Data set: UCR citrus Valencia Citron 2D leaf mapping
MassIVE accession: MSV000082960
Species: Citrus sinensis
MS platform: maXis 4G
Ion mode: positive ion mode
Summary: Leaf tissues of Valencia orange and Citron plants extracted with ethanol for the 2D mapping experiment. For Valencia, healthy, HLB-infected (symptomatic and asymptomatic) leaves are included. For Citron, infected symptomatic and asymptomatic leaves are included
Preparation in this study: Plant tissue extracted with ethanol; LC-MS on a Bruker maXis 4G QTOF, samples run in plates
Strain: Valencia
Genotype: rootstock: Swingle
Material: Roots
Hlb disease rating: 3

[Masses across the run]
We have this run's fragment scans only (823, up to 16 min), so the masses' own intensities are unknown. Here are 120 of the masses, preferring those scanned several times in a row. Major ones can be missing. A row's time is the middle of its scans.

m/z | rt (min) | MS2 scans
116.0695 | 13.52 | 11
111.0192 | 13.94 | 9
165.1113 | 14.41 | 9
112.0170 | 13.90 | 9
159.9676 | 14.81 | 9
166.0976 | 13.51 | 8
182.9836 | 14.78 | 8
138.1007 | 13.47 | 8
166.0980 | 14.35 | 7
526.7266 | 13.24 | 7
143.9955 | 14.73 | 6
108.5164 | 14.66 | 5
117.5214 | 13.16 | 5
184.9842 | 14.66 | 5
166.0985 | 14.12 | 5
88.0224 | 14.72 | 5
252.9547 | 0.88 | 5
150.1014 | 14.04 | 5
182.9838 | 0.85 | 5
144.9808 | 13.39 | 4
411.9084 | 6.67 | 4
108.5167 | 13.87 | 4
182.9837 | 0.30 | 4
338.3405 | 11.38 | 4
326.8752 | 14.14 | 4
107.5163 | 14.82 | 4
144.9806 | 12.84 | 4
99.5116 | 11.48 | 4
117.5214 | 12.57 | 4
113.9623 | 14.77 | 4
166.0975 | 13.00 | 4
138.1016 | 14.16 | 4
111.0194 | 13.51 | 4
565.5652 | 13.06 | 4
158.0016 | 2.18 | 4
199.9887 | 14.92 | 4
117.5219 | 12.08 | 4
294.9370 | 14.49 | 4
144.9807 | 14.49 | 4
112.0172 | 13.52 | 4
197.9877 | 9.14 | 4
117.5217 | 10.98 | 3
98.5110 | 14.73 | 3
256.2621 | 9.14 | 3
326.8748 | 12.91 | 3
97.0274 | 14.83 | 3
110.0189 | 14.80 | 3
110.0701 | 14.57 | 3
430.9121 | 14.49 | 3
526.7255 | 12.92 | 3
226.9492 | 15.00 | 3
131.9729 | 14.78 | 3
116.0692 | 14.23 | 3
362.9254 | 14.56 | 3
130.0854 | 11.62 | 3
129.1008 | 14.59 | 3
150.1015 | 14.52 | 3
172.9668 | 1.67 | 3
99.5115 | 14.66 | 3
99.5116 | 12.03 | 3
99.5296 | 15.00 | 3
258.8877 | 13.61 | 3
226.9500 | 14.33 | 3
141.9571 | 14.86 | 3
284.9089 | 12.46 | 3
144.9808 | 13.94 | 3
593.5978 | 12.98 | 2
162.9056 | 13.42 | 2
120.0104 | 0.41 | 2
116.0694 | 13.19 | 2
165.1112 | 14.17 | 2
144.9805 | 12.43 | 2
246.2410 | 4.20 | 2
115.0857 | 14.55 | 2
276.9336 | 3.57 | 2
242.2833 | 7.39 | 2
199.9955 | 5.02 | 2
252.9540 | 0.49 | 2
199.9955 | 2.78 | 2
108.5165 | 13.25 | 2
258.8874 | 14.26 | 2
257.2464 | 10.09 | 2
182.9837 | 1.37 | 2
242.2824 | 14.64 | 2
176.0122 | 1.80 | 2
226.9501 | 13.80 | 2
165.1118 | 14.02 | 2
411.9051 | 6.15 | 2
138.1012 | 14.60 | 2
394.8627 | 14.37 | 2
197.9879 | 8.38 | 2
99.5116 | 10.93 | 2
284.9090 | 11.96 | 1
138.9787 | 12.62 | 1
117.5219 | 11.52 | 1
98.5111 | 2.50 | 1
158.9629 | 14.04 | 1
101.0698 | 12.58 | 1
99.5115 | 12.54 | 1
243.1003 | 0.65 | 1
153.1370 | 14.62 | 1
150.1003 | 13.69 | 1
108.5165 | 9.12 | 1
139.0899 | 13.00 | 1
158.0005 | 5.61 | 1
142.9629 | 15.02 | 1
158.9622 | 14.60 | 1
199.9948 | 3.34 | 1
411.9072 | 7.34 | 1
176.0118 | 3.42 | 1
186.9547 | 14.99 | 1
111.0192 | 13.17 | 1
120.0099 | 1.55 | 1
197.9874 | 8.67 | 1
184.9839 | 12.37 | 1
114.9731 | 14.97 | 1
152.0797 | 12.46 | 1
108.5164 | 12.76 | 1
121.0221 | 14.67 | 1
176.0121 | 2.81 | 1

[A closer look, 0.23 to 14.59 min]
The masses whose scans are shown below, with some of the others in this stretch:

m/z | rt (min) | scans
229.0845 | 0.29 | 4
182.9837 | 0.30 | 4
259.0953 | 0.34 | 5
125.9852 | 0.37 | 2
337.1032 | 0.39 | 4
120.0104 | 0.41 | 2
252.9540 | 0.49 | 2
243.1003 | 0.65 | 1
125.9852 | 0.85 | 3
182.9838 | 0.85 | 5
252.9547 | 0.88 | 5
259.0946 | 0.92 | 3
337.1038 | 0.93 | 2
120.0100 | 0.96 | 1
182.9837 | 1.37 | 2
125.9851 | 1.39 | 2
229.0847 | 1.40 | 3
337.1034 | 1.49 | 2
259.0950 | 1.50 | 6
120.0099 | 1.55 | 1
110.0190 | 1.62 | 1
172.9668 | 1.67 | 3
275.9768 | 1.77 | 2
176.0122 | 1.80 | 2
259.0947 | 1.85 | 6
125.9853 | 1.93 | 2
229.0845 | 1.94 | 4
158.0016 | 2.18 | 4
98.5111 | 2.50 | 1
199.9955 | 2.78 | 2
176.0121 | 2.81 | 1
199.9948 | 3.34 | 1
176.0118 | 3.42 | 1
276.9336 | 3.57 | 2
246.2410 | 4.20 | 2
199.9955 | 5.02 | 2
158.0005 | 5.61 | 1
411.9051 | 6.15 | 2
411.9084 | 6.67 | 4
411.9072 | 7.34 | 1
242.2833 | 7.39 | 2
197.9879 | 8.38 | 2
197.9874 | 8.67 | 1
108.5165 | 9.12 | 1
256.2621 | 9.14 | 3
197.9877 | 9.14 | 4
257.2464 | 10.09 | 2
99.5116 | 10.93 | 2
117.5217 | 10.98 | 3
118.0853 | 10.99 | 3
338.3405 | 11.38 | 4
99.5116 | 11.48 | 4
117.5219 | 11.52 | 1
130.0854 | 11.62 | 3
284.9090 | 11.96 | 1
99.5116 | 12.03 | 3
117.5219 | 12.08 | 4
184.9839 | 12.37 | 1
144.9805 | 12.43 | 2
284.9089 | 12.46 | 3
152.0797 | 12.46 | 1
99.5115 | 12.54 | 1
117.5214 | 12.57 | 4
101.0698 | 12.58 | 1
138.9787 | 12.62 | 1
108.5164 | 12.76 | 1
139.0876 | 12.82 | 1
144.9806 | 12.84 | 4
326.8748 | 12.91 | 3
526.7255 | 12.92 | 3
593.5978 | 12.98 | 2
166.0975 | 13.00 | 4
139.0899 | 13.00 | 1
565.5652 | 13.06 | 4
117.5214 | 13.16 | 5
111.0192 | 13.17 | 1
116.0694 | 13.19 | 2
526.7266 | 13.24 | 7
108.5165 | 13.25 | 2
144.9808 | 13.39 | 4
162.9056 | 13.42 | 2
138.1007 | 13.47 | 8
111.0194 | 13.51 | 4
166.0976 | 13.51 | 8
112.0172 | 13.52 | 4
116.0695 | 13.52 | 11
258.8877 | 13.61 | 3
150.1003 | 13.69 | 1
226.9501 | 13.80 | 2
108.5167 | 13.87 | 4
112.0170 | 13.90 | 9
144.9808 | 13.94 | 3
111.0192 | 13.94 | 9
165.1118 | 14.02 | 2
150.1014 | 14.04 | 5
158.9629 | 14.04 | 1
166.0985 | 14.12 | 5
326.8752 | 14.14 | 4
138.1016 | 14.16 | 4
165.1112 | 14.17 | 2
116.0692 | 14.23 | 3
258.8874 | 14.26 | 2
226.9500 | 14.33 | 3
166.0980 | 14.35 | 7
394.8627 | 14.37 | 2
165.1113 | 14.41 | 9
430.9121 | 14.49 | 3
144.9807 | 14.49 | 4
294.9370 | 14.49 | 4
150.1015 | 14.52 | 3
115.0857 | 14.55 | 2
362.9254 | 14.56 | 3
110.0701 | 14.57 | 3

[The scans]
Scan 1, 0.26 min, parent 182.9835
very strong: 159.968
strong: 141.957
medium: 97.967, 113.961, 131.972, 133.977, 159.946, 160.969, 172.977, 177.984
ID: Likely inorganic or metal-containing ion. Estimated probability 0.80.

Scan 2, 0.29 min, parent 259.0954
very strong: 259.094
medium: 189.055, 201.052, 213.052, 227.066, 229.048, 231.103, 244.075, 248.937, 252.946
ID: The ion is C15H15O4+. This scan alone may not settle the call.

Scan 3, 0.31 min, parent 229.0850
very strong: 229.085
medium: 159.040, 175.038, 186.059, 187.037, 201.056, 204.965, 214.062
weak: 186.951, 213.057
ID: Ion formula probably C14H13O3+.

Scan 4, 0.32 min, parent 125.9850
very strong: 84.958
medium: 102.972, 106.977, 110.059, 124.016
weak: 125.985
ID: Likely calcium adduct ion: CaC3H4NO2+. This scan alone may not settle the call. Estimated probability 0.70.

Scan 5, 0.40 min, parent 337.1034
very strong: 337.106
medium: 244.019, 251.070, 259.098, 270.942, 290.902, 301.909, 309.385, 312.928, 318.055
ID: Ion formula probably C16H21N2O2S2+. This scan alone may not settle the call.

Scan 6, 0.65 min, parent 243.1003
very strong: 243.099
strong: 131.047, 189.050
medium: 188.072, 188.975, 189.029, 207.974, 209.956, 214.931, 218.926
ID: The ion is C15H15O3+. This scan alone may not settle the call. Some main peaks are unassigned, so the spectrum may be mixed.

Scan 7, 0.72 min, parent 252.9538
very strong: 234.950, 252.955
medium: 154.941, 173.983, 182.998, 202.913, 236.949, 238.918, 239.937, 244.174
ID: Likely inorganic or metal-containing ion. This scan alone may not settle the call. Estimated probability 0.78.

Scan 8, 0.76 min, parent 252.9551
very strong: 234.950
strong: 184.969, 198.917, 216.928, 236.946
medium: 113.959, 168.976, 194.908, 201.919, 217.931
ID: Likely inorganic or metal-containing ion. This scan alone may not settle the call. Estimated probability 0.78.

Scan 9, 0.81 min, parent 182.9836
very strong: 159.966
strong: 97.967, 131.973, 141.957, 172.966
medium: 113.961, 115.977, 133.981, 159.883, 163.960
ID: Likely inorganic or metal-containing ion. Estimated probability 0.80.

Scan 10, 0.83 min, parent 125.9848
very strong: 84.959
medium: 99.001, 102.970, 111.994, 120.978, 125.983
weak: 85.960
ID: Likely calcium adduct ion: CaC3H4NO2+. Estimated probability 0.89.

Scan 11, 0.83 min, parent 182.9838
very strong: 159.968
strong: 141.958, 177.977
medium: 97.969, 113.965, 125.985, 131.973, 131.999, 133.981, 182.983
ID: Likely inorganic or metal-containing ion. Estimated probability 0.80.

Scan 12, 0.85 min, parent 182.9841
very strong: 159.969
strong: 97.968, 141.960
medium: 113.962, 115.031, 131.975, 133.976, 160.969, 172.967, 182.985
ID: Likely inorganic or metal-containing ion. Estimated probability 0.80.

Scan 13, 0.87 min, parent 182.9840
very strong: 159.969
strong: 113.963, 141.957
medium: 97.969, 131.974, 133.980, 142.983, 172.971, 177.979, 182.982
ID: Likely inorganic or metal-containing ion. Estimated probability 0.80.

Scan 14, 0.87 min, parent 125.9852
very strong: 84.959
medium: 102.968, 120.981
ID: Likely calcium adduct ion: CaC3H4NO2+. Estimated probability 0.89.

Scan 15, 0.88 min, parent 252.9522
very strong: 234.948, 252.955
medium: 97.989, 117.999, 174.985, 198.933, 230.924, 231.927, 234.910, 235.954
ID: Likely inorganic or metal-containing ion. Estimated probability 0.80.

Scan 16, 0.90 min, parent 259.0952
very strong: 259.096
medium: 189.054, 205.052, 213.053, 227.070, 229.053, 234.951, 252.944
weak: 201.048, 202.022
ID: The ion is C15H15O4+. This scan alone may not settle the call.

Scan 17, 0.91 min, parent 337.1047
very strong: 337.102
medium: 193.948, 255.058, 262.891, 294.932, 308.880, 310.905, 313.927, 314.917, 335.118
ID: Ion formula probably C18H18NaO5+. Another ion of the same compound would help confirm this.

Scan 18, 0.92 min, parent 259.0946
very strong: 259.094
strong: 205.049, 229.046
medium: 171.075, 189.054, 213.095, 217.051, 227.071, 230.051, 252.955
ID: The ion is C15H15O4+. This scan alone may not settle the call.

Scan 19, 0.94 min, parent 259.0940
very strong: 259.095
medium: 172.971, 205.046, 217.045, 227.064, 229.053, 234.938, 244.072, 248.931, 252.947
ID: The ion is C15H15O4+. This scan alone may not settle the call.

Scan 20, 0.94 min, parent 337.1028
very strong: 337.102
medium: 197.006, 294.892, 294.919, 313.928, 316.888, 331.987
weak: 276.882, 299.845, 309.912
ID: Ion formula probably C18H18NaO5+. Another ion of the same compound would help confirm this.

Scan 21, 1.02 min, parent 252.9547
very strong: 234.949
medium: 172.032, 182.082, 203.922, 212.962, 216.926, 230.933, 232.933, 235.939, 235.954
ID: Likely inorganic or metal-containing ion. This scan alone may not settle the call. Estimated probability 0.78.

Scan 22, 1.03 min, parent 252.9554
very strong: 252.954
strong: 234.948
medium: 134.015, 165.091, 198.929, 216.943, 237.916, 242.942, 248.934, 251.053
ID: Likely inorganic or metal-containing ion. This scan alone may not settle the call. Estimated probability 0.75.

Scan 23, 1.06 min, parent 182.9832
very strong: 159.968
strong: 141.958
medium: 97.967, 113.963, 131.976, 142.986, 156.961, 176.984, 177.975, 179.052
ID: Likely inorganic or metal-containing ion. This scan alone may not settle the call. Estimated probability 0.67.

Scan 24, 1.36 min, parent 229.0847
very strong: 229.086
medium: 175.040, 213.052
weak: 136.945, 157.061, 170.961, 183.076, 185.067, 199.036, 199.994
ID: The ion is C14H13O3+. This scan alone may not settle the call.

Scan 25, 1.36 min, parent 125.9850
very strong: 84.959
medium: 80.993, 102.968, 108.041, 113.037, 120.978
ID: Likely calcium adduct ion: CaC3H4NO2+. Estimated probability 0.89.

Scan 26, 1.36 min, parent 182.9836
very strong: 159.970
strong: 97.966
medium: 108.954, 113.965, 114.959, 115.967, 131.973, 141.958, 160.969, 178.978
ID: Likely inorganic or metal-containing ion. Estimated probability 0.80.

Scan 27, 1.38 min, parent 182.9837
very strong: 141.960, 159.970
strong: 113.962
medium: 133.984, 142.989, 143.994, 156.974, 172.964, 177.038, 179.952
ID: Likely inorganic or metal-containing ion. This scan alone may not settle the call. Estimated probability 0.78.

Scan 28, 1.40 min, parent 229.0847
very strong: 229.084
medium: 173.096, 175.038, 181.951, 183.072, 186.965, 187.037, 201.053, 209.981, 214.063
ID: The ion is C14H13O3+. This scan alone may not settle the call.

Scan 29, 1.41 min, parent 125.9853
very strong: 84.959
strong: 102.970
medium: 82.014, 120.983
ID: Likely calcium adduct ion: CaC3H4NO2+. Estimated probability 0.89.

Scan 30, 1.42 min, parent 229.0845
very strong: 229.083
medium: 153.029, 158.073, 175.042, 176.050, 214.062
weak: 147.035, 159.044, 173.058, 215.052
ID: The ion is C14H13O3+. This scan alone may not settle the call.

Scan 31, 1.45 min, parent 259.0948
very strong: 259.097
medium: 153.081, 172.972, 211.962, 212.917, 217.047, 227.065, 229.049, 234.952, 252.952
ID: The ion is C15H15O4+. This scan alone may not settle the call.

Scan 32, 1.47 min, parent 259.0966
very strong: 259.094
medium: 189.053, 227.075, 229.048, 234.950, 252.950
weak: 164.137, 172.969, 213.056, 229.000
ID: Ion formula probably C15H15O4+.

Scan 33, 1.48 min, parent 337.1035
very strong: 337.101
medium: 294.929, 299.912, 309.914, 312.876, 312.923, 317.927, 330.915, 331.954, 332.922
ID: Ion formula probably C18H18NaO5+. Another ion of the same compound would help confirm this.

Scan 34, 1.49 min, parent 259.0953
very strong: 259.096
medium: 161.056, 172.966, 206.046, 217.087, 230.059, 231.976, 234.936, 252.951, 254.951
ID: The ion is C15H15O4+. This scan alone may not settle the call.

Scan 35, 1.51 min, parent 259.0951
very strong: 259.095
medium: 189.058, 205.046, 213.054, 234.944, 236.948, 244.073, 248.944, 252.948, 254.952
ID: The ion is C15H15O4+. This scan alone may not settle the call.

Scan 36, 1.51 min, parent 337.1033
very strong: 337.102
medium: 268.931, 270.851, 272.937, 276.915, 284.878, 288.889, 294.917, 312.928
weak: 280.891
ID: Ion formula probably C18H18NaO5+. Another ion of the same compound would help confirm this.

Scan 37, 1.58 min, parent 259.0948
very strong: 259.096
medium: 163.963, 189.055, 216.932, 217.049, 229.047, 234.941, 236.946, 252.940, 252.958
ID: The ion is C15H15O4+. This scan alone may not settle the call.

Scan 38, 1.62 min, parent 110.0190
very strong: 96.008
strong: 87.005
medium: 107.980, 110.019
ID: Likely inorganic or metal-containing ion. This scan alone may not settle the call. Estimated probability 0.90.

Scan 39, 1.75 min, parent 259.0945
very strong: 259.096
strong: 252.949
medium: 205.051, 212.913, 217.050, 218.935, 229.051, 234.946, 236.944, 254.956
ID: The ion is C15H15O4+. This scan alone may not settle the call.

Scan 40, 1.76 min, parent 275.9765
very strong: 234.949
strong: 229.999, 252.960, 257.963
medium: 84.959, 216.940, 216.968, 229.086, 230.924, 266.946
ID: Tentative formulas, best first: C9H8Cl2N3OS+, score 0.09. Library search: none.

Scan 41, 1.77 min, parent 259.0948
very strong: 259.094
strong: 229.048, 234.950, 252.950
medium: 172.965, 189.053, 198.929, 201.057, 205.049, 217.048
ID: Mass differences fit C3H6 to 217.048. Formula: undetermined. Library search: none.

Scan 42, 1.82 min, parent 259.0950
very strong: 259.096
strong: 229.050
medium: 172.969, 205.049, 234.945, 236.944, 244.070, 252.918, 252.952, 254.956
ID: The ion is C15H15O4+. This scan alone may not settle the call.

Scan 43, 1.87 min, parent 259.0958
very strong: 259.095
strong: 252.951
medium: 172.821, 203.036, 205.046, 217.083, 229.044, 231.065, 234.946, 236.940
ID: The ion is C15H15O4+. This scan alone may not settle the call. Some main peaks are unassigned, so the spectrum may be mixed.

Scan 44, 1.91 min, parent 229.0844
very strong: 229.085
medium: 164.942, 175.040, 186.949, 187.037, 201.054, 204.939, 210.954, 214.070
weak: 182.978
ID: The ion is C14H13O3+. This scan alone may not settle the call.

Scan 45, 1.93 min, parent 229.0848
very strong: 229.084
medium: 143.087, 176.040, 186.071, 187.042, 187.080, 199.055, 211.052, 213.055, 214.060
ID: The ion is C14H13O3+. This scan alone may not settle the call.

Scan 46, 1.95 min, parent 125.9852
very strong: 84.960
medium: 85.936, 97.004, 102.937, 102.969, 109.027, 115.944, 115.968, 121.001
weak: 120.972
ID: Likely inorganic or metal-containing ion. Estimated probability 0.80.

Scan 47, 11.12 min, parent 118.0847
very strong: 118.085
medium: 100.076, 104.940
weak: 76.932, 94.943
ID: Likely inorganic or metal-containing ion. This scan alone may not settle the call. Estimated probability 0.73.

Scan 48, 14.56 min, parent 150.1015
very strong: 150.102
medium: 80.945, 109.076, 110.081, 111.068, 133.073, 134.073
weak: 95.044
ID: The ion is C8H12N3+. This scan alone may not settle the call.

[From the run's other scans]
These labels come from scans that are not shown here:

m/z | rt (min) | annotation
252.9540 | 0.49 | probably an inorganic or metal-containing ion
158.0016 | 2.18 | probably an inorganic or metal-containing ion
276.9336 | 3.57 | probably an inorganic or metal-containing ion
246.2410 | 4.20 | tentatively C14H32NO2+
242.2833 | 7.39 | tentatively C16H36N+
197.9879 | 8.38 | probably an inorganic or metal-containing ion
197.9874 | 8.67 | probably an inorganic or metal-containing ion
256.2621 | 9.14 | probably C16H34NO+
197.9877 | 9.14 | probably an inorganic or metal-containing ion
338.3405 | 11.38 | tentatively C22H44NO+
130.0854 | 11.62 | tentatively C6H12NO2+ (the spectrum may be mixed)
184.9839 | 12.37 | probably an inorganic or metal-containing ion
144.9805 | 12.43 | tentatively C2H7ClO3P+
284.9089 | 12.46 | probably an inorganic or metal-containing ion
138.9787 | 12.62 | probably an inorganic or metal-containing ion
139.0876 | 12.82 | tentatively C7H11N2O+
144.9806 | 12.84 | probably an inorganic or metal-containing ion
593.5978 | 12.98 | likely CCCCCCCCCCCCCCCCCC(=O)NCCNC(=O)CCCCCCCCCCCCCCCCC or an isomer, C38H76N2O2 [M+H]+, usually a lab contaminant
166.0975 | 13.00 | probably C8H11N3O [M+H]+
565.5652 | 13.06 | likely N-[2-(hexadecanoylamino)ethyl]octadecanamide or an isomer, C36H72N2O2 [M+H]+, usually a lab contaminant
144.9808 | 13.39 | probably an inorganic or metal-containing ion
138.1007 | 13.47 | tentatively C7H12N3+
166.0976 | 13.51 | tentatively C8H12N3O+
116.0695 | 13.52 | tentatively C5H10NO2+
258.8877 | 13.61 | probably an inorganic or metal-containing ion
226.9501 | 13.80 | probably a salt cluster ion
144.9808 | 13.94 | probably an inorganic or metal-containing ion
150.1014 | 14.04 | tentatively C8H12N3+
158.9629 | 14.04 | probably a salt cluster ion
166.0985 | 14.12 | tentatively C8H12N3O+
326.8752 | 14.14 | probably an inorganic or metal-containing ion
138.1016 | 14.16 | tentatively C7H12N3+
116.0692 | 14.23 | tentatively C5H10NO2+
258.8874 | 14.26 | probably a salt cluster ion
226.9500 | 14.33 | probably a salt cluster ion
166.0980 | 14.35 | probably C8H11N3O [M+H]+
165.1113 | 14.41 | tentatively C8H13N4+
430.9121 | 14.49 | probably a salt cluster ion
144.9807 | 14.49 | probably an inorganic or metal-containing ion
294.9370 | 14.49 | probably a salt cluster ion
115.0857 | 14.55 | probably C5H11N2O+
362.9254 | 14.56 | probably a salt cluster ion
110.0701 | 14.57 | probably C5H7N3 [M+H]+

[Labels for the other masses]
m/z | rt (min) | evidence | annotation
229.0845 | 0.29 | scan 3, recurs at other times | tentatively C14H13O3+ (perhaps background, or a peak's tail)
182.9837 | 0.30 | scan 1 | probably an inorganic or metal-containing ion
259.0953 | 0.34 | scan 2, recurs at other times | probably C15H15O4+ (perhaps background, or a peak's tail)
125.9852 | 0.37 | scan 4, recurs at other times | probably a calcium adduct ion (perhaps background, or a peak's tail)
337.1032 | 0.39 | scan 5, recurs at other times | tentatively C16H21N2O2S2+ (perhaps background, or a peak's tail)
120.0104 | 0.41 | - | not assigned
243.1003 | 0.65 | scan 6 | probably C15H15O3+ (the spectrum may be mixed)
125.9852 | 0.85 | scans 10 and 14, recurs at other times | probably a calcium adduct ion (perhaps background, or a peak's tail)
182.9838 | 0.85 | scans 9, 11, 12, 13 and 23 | probably an inorganic or metal-containing ion
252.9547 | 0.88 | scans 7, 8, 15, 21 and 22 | probably an inorganic or metal-containing ion
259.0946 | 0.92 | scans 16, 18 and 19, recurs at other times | probably C15H15O4+ (perhaps background, or a peak's tail)
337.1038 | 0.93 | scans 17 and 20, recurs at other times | tentatively C18H18NaO5+ (perhaps background, or a peak's tail)
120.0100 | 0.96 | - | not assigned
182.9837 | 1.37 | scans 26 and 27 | probably an inorganic or metal-containing ion
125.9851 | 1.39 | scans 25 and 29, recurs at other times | probably a calcium adduct ion (perhaps background, or a peak's tail)
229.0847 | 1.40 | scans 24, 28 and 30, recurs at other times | probably C14H13O3+ (perhaps background, or a peak's tail)
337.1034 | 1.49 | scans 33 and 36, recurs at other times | tentatively C18H18NaO5+ (perhaps background, or a peak's tail)
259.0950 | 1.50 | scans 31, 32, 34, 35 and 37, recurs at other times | probably C15H15O4+ (perhaps background, or a peak's tail)
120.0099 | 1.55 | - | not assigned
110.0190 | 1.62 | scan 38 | probably an inorganic or metal-containing ion
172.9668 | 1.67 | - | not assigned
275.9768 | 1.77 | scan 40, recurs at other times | not assigned (perhaps background, or a peak's tail)
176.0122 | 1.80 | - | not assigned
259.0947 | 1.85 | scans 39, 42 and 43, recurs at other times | probably C15H15O4+ (perhaps background, or a peak's tail)
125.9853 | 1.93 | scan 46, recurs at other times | probably an inorganic or metal-containing ion (perhaps background, or a peak's tail)
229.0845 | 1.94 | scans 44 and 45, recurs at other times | probably C14H13O3+ (perhaps background, or a peak's tail)
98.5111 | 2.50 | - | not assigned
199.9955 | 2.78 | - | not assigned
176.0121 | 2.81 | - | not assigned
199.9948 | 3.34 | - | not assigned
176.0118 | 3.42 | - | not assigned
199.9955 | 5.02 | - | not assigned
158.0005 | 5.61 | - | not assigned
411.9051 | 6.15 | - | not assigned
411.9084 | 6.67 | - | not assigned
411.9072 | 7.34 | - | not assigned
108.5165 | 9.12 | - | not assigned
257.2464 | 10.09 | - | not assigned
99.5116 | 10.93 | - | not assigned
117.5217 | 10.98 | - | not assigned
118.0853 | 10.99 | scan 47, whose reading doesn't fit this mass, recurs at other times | not assigned (perhaps background, or a peak's tail)
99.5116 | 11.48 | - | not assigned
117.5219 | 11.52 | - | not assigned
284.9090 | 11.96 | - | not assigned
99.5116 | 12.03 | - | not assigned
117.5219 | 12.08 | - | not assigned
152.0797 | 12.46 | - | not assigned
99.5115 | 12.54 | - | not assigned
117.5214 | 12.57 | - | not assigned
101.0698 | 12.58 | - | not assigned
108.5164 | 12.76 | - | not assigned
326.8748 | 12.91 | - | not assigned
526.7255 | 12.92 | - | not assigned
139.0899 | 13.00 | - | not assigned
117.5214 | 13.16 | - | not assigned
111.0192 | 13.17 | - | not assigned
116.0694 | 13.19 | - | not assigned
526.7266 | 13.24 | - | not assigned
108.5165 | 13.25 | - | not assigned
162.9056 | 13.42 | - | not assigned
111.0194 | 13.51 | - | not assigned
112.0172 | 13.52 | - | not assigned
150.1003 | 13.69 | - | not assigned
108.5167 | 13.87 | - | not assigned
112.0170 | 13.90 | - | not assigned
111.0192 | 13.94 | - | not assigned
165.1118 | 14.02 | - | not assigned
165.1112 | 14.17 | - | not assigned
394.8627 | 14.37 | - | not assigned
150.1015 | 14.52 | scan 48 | probably C8H12N3+